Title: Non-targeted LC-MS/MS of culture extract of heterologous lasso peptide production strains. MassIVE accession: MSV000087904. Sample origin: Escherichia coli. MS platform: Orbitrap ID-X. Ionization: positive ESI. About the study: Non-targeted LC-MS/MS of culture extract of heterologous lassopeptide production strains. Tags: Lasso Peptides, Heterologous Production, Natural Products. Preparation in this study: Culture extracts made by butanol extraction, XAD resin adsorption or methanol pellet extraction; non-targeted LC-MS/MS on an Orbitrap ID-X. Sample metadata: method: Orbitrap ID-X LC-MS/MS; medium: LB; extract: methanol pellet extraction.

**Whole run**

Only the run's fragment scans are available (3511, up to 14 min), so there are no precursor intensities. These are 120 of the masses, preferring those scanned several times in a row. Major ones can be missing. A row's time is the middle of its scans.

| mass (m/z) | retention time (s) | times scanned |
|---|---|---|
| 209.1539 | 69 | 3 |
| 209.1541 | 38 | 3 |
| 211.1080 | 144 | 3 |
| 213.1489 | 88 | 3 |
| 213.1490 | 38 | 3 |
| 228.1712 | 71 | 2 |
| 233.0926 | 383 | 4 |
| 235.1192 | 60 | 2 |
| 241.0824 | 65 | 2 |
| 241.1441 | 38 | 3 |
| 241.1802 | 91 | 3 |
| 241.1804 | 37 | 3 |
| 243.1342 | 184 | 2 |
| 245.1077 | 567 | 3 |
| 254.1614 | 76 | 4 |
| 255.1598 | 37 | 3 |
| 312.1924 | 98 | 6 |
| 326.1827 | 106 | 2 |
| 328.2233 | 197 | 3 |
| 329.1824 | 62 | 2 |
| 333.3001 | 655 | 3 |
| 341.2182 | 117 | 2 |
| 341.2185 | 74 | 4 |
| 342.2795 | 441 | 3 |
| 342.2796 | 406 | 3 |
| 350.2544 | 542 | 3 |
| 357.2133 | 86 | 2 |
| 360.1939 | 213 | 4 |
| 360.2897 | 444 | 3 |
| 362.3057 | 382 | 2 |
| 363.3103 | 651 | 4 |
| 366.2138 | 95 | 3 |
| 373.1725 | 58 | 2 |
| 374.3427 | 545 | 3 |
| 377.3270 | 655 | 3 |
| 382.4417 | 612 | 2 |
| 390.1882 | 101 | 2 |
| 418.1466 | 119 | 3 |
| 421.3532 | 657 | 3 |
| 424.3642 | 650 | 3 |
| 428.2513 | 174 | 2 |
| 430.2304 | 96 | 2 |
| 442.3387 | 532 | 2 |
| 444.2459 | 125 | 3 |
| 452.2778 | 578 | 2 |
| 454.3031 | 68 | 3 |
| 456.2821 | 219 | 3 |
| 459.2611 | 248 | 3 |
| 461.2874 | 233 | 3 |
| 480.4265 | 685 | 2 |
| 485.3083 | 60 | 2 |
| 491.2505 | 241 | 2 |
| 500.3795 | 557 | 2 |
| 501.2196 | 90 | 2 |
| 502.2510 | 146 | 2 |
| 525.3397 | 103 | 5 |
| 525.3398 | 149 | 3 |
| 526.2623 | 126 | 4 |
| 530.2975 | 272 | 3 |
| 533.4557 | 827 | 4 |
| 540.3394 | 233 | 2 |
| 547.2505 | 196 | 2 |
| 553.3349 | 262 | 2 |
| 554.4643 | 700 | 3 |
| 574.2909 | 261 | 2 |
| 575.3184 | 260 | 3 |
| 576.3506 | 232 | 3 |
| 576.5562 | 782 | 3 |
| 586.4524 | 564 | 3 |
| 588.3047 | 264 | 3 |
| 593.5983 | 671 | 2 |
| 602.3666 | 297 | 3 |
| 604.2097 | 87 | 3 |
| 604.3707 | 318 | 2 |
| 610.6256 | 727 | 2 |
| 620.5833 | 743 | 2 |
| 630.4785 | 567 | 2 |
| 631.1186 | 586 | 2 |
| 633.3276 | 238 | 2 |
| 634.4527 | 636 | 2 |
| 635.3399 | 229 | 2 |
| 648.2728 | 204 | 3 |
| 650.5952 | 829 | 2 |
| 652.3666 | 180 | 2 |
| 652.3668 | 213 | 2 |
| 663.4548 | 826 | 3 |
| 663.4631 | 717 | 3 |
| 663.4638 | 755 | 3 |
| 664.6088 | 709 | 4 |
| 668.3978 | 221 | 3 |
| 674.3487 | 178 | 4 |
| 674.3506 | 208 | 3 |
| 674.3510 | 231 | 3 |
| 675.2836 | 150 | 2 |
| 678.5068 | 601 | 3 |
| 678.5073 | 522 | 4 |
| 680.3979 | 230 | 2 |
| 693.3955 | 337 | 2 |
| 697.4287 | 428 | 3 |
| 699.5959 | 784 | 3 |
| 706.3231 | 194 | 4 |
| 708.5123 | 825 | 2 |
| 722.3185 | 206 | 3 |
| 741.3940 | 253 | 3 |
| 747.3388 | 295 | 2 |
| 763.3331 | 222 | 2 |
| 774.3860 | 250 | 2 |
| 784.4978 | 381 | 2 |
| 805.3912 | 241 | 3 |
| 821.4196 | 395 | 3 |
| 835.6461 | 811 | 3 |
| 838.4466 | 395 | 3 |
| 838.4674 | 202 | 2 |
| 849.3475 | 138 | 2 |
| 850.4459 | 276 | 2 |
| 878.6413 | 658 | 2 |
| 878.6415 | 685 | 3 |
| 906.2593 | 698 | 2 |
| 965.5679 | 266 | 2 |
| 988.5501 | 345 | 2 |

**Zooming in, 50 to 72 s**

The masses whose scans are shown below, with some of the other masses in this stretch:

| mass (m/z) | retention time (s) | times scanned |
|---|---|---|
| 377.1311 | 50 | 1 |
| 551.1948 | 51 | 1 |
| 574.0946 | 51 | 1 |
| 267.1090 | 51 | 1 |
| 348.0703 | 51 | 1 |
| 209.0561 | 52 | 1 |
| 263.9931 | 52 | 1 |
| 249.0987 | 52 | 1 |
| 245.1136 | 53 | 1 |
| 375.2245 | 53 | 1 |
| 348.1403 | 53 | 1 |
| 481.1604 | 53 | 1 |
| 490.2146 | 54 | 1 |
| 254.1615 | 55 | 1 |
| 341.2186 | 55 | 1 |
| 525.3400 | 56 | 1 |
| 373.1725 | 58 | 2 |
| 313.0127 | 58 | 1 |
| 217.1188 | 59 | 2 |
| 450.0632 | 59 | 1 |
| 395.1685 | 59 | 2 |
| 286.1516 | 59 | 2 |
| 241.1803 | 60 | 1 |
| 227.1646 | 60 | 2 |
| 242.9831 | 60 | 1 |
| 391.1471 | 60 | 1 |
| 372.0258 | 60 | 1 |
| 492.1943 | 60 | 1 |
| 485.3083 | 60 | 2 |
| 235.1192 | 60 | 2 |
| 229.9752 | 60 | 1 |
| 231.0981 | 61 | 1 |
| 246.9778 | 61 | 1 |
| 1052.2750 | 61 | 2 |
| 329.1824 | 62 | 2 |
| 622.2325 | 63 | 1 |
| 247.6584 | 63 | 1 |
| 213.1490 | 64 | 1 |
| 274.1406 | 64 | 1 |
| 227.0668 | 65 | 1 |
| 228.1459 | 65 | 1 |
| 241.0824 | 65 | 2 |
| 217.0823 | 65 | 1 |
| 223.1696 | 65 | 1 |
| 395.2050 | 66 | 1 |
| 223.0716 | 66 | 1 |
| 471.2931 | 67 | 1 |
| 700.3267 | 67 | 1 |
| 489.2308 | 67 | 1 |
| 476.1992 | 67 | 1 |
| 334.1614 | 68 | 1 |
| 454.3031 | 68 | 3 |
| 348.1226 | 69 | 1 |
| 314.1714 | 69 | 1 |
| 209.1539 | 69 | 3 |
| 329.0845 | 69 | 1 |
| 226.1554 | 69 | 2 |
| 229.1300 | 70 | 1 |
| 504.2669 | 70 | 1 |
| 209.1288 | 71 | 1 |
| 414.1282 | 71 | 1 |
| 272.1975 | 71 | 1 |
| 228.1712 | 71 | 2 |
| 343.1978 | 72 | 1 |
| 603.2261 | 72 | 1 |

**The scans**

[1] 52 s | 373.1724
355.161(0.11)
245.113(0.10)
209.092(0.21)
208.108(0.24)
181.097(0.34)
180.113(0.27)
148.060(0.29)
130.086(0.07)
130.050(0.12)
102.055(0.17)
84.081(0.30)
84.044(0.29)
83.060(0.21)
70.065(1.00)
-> [M+H]+ of C15H24N4O7; a weak lead is Gln-Pro-Glu, NC(=O)CCC(N)C(=O)N1CCCC1C(=O)NC(CCC(=O)O)C(=O)O or something close to it. Estimated probability 0.51.
Peak assignments: 70.065 C4H8N+ | 83.060 C4H7N2+ | 84.044 C4H6NO+ | 84.081 C5H10N+ | 102.055 C4H8NO2+ | 130.050 C5H8NO3+ | 130.086 C6H12NO2+ | 148.060 C5H10NO4+ | 180.113 C9H14N3O+ | 181.097 C9H13N2O2+ | 208.108 C10H14N3O2+ | 209.092 C10H13N2O3+ | 245.113 C10H17N2O5+ | 355.161 C15H23N4O6+ (loss of H2O)
Candidates for C15H24N4O7 [M+H]+, with the chance of each: Gln-Pro-Glu, NC(=O)CCC(N)C(=O)N1CCCC1C(=O)NC(CCC(=O)O)C(=O)O: 20% | something else: 80%

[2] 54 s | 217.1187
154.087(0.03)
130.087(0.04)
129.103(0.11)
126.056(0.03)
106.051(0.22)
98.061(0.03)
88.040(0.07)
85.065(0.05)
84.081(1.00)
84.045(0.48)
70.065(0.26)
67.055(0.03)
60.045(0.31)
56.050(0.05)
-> C9H17N2O4+; most likely C9H16N2O4 as [M+H]+. No structure assigned. Estimated probability 0.87.
Peak assignments: 56.050 C3H6N+ | 60.045 C2H6NO+ | 70.065 C4H8N+ | 84.045 C4H6NO+ | 84.081 C5H10N+ | 85.065 C5H9O+ | 88.040 C3H6NO2+ | 106.051 C3H8NO3+ | 129.103 C6H13N2O+ (loss of C3H4O3)

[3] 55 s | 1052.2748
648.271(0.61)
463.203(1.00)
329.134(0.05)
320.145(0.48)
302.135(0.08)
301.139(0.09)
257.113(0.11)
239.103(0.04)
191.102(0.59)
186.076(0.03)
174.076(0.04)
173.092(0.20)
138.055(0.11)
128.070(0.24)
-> [M+H]+ of C35H55N7O26P2; a weak lead is CC(=O)NC1C(OP(=O)(O)OP(=O)(O)OCC2OC(n3ccc(O)nc3=O)C(O)C2O)OC(CO)C(O)C1OC(C)C(=O)NC(C)C(=O)NC(CCC(=O)NC(CCCC(N)C(=O)O)C(=O)O)C(=O)O or something close to it. Estimated probability 0.52.
Peak assignments: 128.070 C6H10NO2+ | 173.092 C7H13N2O3+ | 191.102 C7H15N2O4+ | 239.103 C11H15N2O4+
Candidates for C35H55N7O26P2 [M+H]+, with the chance of each: CC(=O)NC1C(OP(=O)(O)OP(=O)(O)OCC2OC(n3ccc(O)nc3=O)C(O)C2O)OC(CO)C(O)C1OC(C)C(=O)NC(C)C(=O)NC(CCC(=O)NC(CCCC(N)C(=O)O)C(=O)O)C(=O)O: 40% | something else: 60%

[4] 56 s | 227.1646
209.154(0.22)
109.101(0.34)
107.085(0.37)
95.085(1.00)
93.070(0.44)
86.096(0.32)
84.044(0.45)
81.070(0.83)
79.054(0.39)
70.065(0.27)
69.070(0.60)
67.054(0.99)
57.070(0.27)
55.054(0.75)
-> Precursor loses H2O to 209.154. Low-mass fragments fit 109.101 C8H13+, 107.085 C8H11+, 95.085 C7H11+, 93.070 C7H9+, 81.070 C6H9+, 79.054 C6H7+, 69.070 C5H9+, 67.054 C5H7+, 57.070 C4H9+, 55.054 C4H7+.

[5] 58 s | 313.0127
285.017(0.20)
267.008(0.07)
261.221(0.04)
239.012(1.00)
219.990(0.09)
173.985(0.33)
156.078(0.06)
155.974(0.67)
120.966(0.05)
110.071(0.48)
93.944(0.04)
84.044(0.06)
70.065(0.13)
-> Precursor loses CO to 285.017, C2H2O3 to 239.012. Low-mass fragments fit 110.071 C5H8N3+, 84.044 C4H6NO+, 70.065 C4H8N+. Commonly read as 110.071 (histidine immonium), though other structures fit.

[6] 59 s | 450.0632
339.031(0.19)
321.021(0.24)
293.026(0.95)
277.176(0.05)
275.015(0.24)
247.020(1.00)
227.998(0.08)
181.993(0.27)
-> Formula candidates: C14H16N3O14+ 0.59. If right, neutral C14H15N3O14, [M+H]+. If C14H16N3O14+: fragments: 339.031 C9H11N2O12+, 321.021 C9H9N2O11+, 293.026 C8H9N2O10+, 275.015 C8H7N2O9+, 247.020 C7H7N2O8+, 227.998 C4H6NO10+, 181.993 C3H4NO8+.

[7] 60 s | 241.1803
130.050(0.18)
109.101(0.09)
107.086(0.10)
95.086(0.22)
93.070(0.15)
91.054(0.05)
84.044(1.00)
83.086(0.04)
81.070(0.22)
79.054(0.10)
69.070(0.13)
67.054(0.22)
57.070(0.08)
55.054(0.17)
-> C14H25O3+; most likely C14H24O3 as [M+H]+. No structure assigned. Estimated probability 0.86.
Peak assignments: 55.054 C4H7+ | 57.070 C4H9+ | 67.054 C5H7+ | 69.070 C5H9+ | 79.054 C6H7+ | 81.070 C6H9+ | 83.086 C6H11+ | 91.054 C7H7+ | 93.070 C7H9+ | 95.086 C7H11+ | 107.086 C8H11+ | 109.101 C8H13+

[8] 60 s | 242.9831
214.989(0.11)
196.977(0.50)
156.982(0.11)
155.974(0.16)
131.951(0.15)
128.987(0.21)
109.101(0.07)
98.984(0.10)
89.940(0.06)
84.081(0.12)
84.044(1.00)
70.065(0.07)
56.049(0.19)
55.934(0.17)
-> Likely iron adduct ion: FeC7H9NO5+. Estimated probability 0.84.

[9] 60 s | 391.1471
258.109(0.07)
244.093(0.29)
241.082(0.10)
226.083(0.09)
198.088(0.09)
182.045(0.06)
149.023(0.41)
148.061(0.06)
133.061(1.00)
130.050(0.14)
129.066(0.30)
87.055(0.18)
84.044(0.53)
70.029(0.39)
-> [M+H]+ of C14H22N4O9; a weak lead is Asp-Gln-Glu, NC(=O)CCC(NC(=O)C(N)CC(=O)O)C(=O)NC(CCC(=O)O)C(=O)O or something close to it. Estimated probability 0.51.
Peak assignments: 70.029 C3H4NO+ | 84.044 C4H6NO+ | 87.055 C3H7N2O+ | 129.066 C5H9N2O2+ | 130.050 C5H8NO3+ | 133.061 C4H9N2O3+ | 148.061 C5H10NO4+ | 149.023 C8H5O3+ | 182.045 C8H8NO4+ | 198.088 C8H12N3O3+ | 241.082 C10H13N2O5+ | 244.093 C9H14N3O5+ | 258.109 C10H16N3O5+

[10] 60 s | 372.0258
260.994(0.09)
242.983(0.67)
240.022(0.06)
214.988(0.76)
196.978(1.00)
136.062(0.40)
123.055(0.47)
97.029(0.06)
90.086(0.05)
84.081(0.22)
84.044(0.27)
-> Reads as inorganic or metal-containing ion. Estimated probability 0.80.

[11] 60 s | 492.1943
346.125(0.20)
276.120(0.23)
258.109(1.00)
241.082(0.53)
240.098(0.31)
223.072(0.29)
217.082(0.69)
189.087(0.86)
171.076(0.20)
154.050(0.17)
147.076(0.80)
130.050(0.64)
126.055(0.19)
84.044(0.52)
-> C18H30N5O11+; most likely C18H29N5O11 as [M+H]+. No structure assigned. Estimated probability 0.99.
Peak assignments: 84.044 C4H6NO+ | 126.055 C6H8NO2+ | 130.050 C5H8NO3+ | 147.076 C5H11N2O3+ | 154.050 C7H8NO3+ | 171.076 C7H11N2O3+ | 189.087 C7H13N2O4+ | 217.082 C8H13N2O5+ | 223.072 C10H11N2O4+ | 240.098 C10H14N3O4+ | 241.082 C10H13N2O5+ | 258.109 C10H16N3O5+ | 276.120 C10H18N3O6+ | 346.125 C13H20N3O8+

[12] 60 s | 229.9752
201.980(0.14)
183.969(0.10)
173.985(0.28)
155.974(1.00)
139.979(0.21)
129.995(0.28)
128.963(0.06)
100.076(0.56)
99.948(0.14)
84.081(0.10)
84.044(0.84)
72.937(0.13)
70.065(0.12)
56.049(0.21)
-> Likely iron adduct ion: FeC6H8NO5+. Estimated probability 0.86.

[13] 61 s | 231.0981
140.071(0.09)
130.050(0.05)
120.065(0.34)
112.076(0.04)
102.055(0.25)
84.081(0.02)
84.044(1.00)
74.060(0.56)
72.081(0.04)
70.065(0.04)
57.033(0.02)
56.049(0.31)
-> Composition C9H15N2O5+; not identified further. Estimated probability 1.00.
Peak assignments: 56.049 C3H6N+ | 70.065 C4H8N+ | 74.060 C3H8NO+ | 84.044 C4H6NO+ | 102.055 C4H8NO2+ | 112.076 C6H10NO+ | 120.065 C4H10NO3+ | 130.050 C5H8NO3+ | 140.071 C7H10NO2+ (loss of C2H5NO3)
Candidates, with the chance of each: Glu-Thr, CC(O)C(NC(=O)C(N)CCC(=O)O)C(=O)O as [M+H-H2O]+: 18% | CC(O)C(NC(=O)C1CCC(=O)N1)C(=O)O as [M+H]+: 14% | something else: 68%

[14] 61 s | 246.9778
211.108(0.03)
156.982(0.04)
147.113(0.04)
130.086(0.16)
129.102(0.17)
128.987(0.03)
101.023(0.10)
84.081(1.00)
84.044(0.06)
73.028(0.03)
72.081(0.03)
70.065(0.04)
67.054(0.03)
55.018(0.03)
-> Unassigned.

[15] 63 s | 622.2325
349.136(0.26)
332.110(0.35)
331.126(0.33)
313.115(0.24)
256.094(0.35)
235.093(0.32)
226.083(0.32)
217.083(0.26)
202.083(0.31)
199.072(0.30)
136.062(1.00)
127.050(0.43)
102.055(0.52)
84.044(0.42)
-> C22H36N7O14+; most likely C22H35N7O14 as [M+H]+. No structure assigned. Estimated probability 0.96. Class: Polypeptides.
Peak assignments: 84.044 C4H6NO+ | 102.055 C4H8NO2+ | 127.050 C5H7N2O2+ | 136.062 C5H6N5+ | 217.083 C9H9N6O+ | 313.115 C12H17N4O6+ | 332.110 C13H14N7O4+

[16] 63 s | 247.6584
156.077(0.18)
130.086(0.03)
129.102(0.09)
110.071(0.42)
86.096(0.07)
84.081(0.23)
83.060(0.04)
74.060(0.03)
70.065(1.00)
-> No confident match or formula.

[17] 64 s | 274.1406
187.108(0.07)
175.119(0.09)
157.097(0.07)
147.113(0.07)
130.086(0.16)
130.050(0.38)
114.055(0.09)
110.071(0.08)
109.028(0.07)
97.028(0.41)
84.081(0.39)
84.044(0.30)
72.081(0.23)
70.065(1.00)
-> C11H20N3O5+; most likely C11H19N3O5 as [M+H]+. No structure assigned. Estimated probability 0.98.
Peak assignments: 70.065 C4H8N+ | 72.081 C4H10N+ | 84.044 C4H6NO+ | 84.081 C5H10N+ | 97.028 C5H5O2+ | 109.028 C6H5O2+ | 110.071 C5H8N3+ | 114.055 C5H8NO2+ | 130.050 C5H8NO3+ | 130.086 C6H12NO2+ | 147.113 C6H15N2O2+ | 157.097 C7H13N2O2+ | 187.108 C8H15N2O3+ (loss of C3H5NO2)

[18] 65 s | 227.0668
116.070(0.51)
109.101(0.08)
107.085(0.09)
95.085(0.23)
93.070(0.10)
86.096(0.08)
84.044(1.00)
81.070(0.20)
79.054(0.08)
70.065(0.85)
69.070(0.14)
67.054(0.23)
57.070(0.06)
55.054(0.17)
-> Best ion formula, uncertain: C9H11N2O5+. Estimated probability 0.77.
Peak assignments: 55.054 C4H7+ | 67.054 C5H7+ | 69.070 C5H9+ | 70.065 C4H8N+ | 79.054 C6H7+ | 81.070 C6H9+ | 84.044 C4H6NO+ | 93.070 C7H9+ | 95.085 C7H11+ | 107.085 C8H11+

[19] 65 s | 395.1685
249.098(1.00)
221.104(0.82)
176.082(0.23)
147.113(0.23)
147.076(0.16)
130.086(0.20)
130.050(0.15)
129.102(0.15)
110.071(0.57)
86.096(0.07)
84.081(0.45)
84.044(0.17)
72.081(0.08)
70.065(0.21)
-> Low-mass fragments fit 147.113 C6H15N2O2+, 147.076 C5H11N2O3+, 130.086 C6H12NO2+, 130.050 C5H8NO3+, 129.102 C6H13N2O+, 110.071 C5H8N3+, 86.096 C5H12N+, 84.081 C5H10N+, 84.044 C4H6NO+, 72.081 C4H10N+, 70.065 C4H8N+. Commonly read as 110.071 (histidine immonium), 84.081 (lysine or pipecolate immonium), 84.044 (glutamate or glutamine fragment), though other structures fit. Formula candidates: C16H23N6O6+ 0.47.

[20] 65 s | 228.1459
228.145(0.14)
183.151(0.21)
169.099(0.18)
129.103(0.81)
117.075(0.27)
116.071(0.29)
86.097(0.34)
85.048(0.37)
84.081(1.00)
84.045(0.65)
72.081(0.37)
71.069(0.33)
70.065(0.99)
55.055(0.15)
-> C9H18N5O2+; most likely C9H17N5O2 as [M+H]+. No structure assigned. A better scan would help confirm this. Estimated probability 0.85.
Peak assignments: 55.055 C4H7+ | 70.065 C4H8N+ | 72.081 C4H10N+ | 84.045 C4H6NO+ | 84.081 C5H10N+ | 86.097 C5H12N+ | 116.071 C5H10NO2+ | 129.103 C6H13N2O+ (loss of C3H5N3O) | 228.145 C9H18N5O2+ (precursor)
Candidates for C9H17N5O2 [M+H]+, with the chance of each: CC1NC(=O)C(CCCNC(=N)N)NC1=O (in silico): 12% | something else: 88%

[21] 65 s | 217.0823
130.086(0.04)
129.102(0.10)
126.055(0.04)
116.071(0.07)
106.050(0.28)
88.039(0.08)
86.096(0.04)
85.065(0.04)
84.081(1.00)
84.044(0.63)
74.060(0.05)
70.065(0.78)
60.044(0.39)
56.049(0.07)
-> Composition C8H13N2O5+; not identified further. Estimated probability 1.00. Class: Carboxylic acids and derivatives.
Peak assignments: 56.049 C3H6N+ | 60.044 C2H6NO+ | 70.065 C4H8N+ | 74.060 C3H8NO+ | 84.044 C4H6NO+ | 84.081 C5H10N+ | 85.065 C5H9O+ | 86.096 C5H12N+ | 88.039 C3H6NO2+ | 106.050 C3H8NO3+ | 116.071 C5H10NO2+ | 129.102 C6H13N2O+ (loss of C2O4) | 130.086 C6H12NO2+ (loss of C2HNO3)

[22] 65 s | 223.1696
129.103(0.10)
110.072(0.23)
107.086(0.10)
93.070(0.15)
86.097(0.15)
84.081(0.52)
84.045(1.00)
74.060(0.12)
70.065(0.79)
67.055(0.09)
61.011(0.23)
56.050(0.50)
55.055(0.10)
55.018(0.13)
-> Low-mass fragments fit 93.070 C7H9+, 86.097 C5H12N+, 67.055 C5H7+, 55.055 C4H7+, 55.018 C3H3O+.

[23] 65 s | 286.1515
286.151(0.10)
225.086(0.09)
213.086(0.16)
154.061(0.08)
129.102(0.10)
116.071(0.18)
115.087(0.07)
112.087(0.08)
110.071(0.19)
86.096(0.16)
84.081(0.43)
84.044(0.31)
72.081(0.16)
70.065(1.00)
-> Formula candidates: C11H20N5O4+ 0.69. If right, neutral C11H19N5O4, [M+H]+. If C11H20N5O4+: assigned ions: 154.061 C6H8N3O2+, 129.102 C6H13N2O+, 116.071 C5H10NO2+, 115.087 C5H11N2O+, 112.087 C5H10N3+, 110.071 C5H8N3+, 86.096 C5H12N+, 84.081 C5H10N+, 84.044 C4H6NO+, 72.081 C4H10N+, 70.065 C4H8N+.

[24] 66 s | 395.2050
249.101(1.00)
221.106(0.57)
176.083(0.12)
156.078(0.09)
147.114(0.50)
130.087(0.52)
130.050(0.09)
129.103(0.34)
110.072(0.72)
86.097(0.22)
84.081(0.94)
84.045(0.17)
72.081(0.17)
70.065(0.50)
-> Low-mass fragments fit 130.050 C5H8NO3+, 86.097 C5H12N+, 84.081 C5H10N+, 84.045 C4H6NO+, 72.081 C4H10N+, 70.065 C4H8N+. Commonly read as 86.097 (leucine or isoleucine immonium), 84.081 (lysine or pipecolate immonium), 84.045 (glutamate or glutamine fragment), though other structures fit.

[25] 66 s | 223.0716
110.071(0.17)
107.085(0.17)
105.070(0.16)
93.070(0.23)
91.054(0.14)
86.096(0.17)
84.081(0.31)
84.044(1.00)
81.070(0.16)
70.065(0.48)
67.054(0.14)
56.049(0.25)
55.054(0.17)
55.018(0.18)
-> Best ion formula, uncertain: C10H11N2O4+. Estimated probability 0.73.
Peak assignments: 55.018 C3H3O+ | 55.054 C4H7+ | 56.049 C3H6N+ | 67.054 C5H7+ | 70.065 C4H8N+ | 81.070 C6H9+ | 84.044 C4H6NO+ | 91.054 C7H7+ | 93.070 C7H9+ | 105.070 C8H9+ | 107.085 C8H11+

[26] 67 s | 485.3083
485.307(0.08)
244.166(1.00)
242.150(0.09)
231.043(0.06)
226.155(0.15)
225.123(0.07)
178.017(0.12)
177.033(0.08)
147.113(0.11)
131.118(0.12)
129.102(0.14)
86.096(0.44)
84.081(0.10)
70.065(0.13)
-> C22H41N6O6+; most likely C22H40N6O6 as [M+H]+. No structure assigned. Estimated probability 0.95.
Peak assignments: 70.065 C4H8N+ | 84.081 C5H10N+ | 86.096 C5H12N+ | 129.102 C6H13N2O+ | 131.118 C6H15N2O+ | 147.113 C6H15N2O2+ | 225.123 C11H17N2O3+ | 226.155 C11H20N3O2+ | 242.150 C11H20N3O3+ | 244.166 C11H22N3O3+ | 485.307 C22H41N6O6+ (precursor)
Candidates for C22H40N6O6 [M+H]+, with the chance of each: CCC(C)C(N)C(=O)NC(CCC(N)=O)C(=O)N1CCCC1C(=O)NC(CCCCN)C(=O)O (in silico): 17% | CC(C)CC(N)C(=O)NC(CCC(N)=O)C(=O)N1CCCC1C(=O)NC(CCCCN)C(=O)O (in silico): 3% | something else: 80%

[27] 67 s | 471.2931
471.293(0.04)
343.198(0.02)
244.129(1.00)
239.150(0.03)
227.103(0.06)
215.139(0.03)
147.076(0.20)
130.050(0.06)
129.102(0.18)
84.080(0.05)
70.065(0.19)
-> Composition C21H39N6O6+; not identified further. Estimated probability 1.00.
Peak assignments: 70.065 C4H8N+ | 84.080 C5H10N+ | 129.102 C6H13N2O+ | 130.050 C5H8NO3+ | 147.076 C5H11N2O3+ | 227.103 C10H15N2O4+ | 244.129 C10H18N3O4+ | 471.293 C21H39N6O6+ (precursor)

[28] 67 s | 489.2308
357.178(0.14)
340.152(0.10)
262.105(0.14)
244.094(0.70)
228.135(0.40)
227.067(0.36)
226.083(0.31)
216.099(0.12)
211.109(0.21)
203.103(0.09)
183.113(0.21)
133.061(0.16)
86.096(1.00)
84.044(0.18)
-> C19H33N6O9+; most likely C19H32N6O9 as [M+H]+. No structure assigned. Estimated probability 0.99. Class: Polypeptides.
Peak assignments: 84.044 C4H6NO+ | 86.096 C5H12N+ | 133.061 C4H9N2O3+ | 183.113 C9H15N2O2+ | 211.109 C10H15N2O3+ | 226.083 C11H14O5+• | 227.067 C10H7N6O+ | 244.094 C11H16O6+•
Candidates for C19H32N6O9 [M+H]+, with the chance of each: CC(C)CC(N)C(=O)NC(CC(N)=O)C(=O)NC(CCC(=O)O)C(=O)NC(CC(N)=O)C(=O)O (in silico): 10% | CCC(C)C(N)C(=O)NC(CC(N)=O)C(=O)NC(CCC(=O)O)C(=O)NC(CC(N)=O)C(=O)O (in silico): 4% | something else: 86%

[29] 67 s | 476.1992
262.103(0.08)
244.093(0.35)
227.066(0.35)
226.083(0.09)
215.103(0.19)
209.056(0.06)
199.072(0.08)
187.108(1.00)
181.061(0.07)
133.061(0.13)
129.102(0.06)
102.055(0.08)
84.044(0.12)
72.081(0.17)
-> C18H30N5O10+; most likely C18H29N5O10 as [M+H]+. No structure assigned. Estimated probability 0.98. Class: Polypeptides.
Peak assignments: 72.081 C4H10N+ | 84.044 C4H6NO+ | 102.055 C4H8NO2+ | 129.102 C6H13N2O+ | 133.061 C4H9N2O3+ | 181.061 C8H9N2O3+ | 187.108 C8H15N2O3+ | 199.072 C8H11N2O4+ | 209.056 C9H9N2O4+ | 215.103 C9H15N2O4+ | 226.083 C9H12N3O4+ | 227.066 C9H11N2O5+ | 244.093 C9H14N3O5+ | 262.103 C9H16N3O6+
Candidates for C18H29N5O10 [M+H]+, with the chance of each: CC(C)C(NC(=O)C(N)CC(=O)O)C(=O)NC(CCC(=O)O)C(=O)NC(CC(N)=O)C(=O)O (in silico): 20% | something else: 80%

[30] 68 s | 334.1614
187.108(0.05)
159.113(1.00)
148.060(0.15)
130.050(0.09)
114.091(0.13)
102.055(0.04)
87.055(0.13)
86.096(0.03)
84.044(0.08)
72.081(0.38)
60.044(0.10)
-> [M+H]+ of C13H23N3O7; a weak lead is Ser-Val-Glu, CC(C)C(NC(=O)C(N)CO)C(=O)NC(CCC(=O)O)C(=O)O or something close to it. Estimated probability 0.58. Class: Polypeptides.
Peak assignments: 60.044 C2H6NO+ | 72.081 C4H10N+ | 84.044 C4H6NO+ | 87.055 C3H7N2O+ | 114.091 C6H12NO+ | 130.050 C5H8NO3+ | 148.060 C5H10NO4+ | 159.113 C7H15N2O2+ | 187.108 C8H15N2O3+

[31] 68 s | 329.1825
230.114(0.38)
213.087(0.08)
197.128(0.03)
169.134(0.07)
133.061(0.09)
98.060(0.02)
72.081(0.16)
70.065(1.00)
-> [M+H]+ of C14H24N4O5; a weak lead is Val-Pro-Asn, CC(C)C(N)C(=O)N1CCCC1C(=O)NC(CC(N)=O)C(=O)O or something close to it. Estimated probability 0.61.
Peak assignments: 70.065 C4H8N+ | 72.081 C4H10N+ | 133.061 C4H9N2O3+ | 169.134 C9H17N2O+ | 213.087 C9H13N2O4+ | 230.114 C9H16N3O4+ (loss of C5H9NO)

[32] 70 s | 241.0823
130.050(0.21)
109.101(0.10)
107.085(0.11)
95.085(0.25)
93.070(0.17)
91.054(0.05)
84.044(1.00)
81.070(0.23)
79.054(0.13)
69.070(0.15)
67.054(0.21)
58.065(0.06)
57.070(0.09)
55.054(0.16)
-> Best ion formula, uncertain: C10H13N2O5+. This ion alone may not settle the call. Estimated probability 0.71.
Peak assignments: 55.054 C4H7+ | 57.070 C4H9+ | 58.065 C3H8N+ | 67.054 C5H7+ | 69.070 C5H9+ | 79.054 C6H7+ | 81.070 C6H9+ | 84.044 C4H6NO+ | 91.054 C7H7+ | 93.070 C7H9+ | 95.085 C7H11+ | 107.085 C8H11+ | 109.101 C8H13+ | 130.050 C5H8NO3+

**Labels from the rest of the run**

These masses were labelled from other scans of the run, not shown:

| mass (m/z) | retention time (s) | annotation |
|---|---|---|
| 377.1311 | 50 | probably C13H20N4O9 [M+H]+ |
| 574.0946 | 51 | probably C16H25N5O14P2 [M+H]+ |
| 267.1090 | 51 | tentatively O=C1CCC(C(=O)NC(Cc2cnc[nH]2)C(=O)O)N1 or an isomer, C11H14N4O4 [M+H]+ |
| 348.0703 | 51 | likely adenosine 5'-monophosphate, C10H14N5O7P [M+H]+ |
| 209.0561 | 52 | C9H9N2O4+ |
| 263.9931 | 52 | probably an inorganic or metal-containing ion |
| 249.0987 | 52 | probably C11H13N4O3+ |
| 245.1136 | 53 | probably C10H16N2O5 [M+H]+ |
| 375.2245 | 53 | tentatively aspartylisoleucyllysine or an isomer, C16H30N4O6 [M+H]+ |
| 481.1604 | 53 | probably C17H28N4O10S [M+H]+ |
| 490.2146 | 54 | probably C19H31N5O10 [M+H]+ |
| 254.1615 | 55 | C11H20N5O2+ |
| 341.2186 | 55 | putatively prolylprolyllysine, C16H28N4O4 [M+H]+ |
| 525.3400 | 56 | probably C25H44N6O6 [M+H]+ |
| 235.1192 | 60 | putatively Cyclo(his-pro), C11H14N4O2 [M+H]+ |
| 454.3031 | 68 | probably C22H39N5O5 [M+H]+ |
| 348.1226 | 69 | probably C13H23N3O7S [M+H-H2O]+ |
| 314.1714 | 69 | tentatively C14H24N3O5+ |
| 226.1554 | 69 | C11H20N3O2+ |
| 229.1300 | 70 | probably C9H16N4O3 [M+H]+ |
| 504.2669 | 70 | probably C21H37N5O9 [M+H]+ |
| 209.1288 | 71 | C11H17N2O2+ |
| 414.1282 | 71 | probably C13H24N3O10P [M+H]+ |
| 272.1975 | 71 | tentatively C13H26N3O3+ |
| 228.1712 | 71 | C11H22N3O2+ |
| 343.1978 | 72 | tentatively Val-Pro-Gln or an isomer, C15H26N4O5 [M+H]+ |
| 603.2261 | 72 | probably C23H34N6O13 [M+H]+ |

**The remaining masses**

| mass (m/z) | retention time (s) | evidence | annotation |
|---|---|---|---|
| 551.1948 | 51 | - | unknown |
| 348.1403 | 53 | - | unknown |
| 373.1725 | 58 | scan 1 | tentatively Gln-Pro-Glu or an isomer, C15H24N4O7 [M+H]+ |
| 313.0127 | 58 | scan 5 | unknown |
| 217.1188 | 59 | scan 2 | probably C9H16N2O4 [M+H]+ |
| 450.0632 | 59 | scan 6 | unknown |
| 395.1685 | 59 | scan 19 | unknown |
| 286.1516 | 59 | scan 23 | unknown |
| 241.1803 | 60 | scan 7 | probably C14H24O3 [M+H]+ |
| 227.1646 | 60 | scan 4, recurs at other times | unknown (perhaps background, or a peak's tail) |
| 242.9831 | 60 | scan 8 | probably an iron adduct ion |
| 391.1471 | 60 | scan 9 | tentatively Asp-Gln-Glu or an isomer, C14H22N4O9 [M+H]+ |
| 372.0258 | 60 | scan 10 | probably an inorganic or metal-containing ion |
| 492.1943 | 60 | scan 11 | probably C18H29N5O11 [M+H]+ |
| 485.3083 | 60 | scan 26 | probably C22H40N6O6 [M+H]+ |
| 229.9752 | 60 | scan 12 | probably an iron adduct ion |
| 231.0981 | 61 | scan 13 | C9H15N2O5+ |
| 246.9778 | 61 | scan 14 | unknown |
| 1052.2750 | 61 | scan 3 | tentatively CC(=O)NC1C(OP(=O)(O)OP(=O)(O)OCC2OC(n3ccc(O)nc3=O)C(O)C2O)OC(CO)C(O)C1OC(C)C(=O)NC(C)C(=O)NC(CCC(=O)NC(CCCC(N)C(=O)O)C(=O)O)C(=O)O or an isomer, C35H55N7O26P2 [M+H]+ |
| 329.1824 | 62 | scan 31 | tentatively Val-Pro-Asn or an isomer, C14H24N4O5 [M+H]+ |
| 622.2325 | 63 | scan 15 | probably C22H35N7O14 [M+H]+ |
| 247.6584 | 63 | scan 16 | unknown |
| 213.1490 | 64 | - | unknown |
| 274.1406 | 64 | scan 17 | probably C11H19N3O5 [M+H]+ |
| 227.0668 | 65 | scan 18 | tentatively C9H11N2O5+ |
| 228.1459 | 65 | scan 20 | probably C9H17N5O2 [M+H]+ |
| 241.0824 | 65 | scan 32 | tentatively C10H13N2O5+ |
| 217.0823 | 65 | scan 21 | C8H13N2O5+ |
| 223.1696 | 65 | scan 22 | unknown |
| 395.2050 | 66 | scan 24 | unknown |
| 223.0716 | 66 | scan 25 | tentatively C10H11N2O4+ |
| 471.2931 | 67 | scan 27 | C21H39N6O6+ |
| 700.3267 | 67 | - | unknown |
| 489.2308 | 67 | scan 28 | probably C19H32N6O9 [M+H]+ |
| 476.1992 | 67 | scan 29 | probably C18H29N5O10 [M+H]+ |
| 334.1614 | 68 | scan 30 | tentatively Ser-Val-Glu or an isomer, C13H23N3O7 [M+H]+ |
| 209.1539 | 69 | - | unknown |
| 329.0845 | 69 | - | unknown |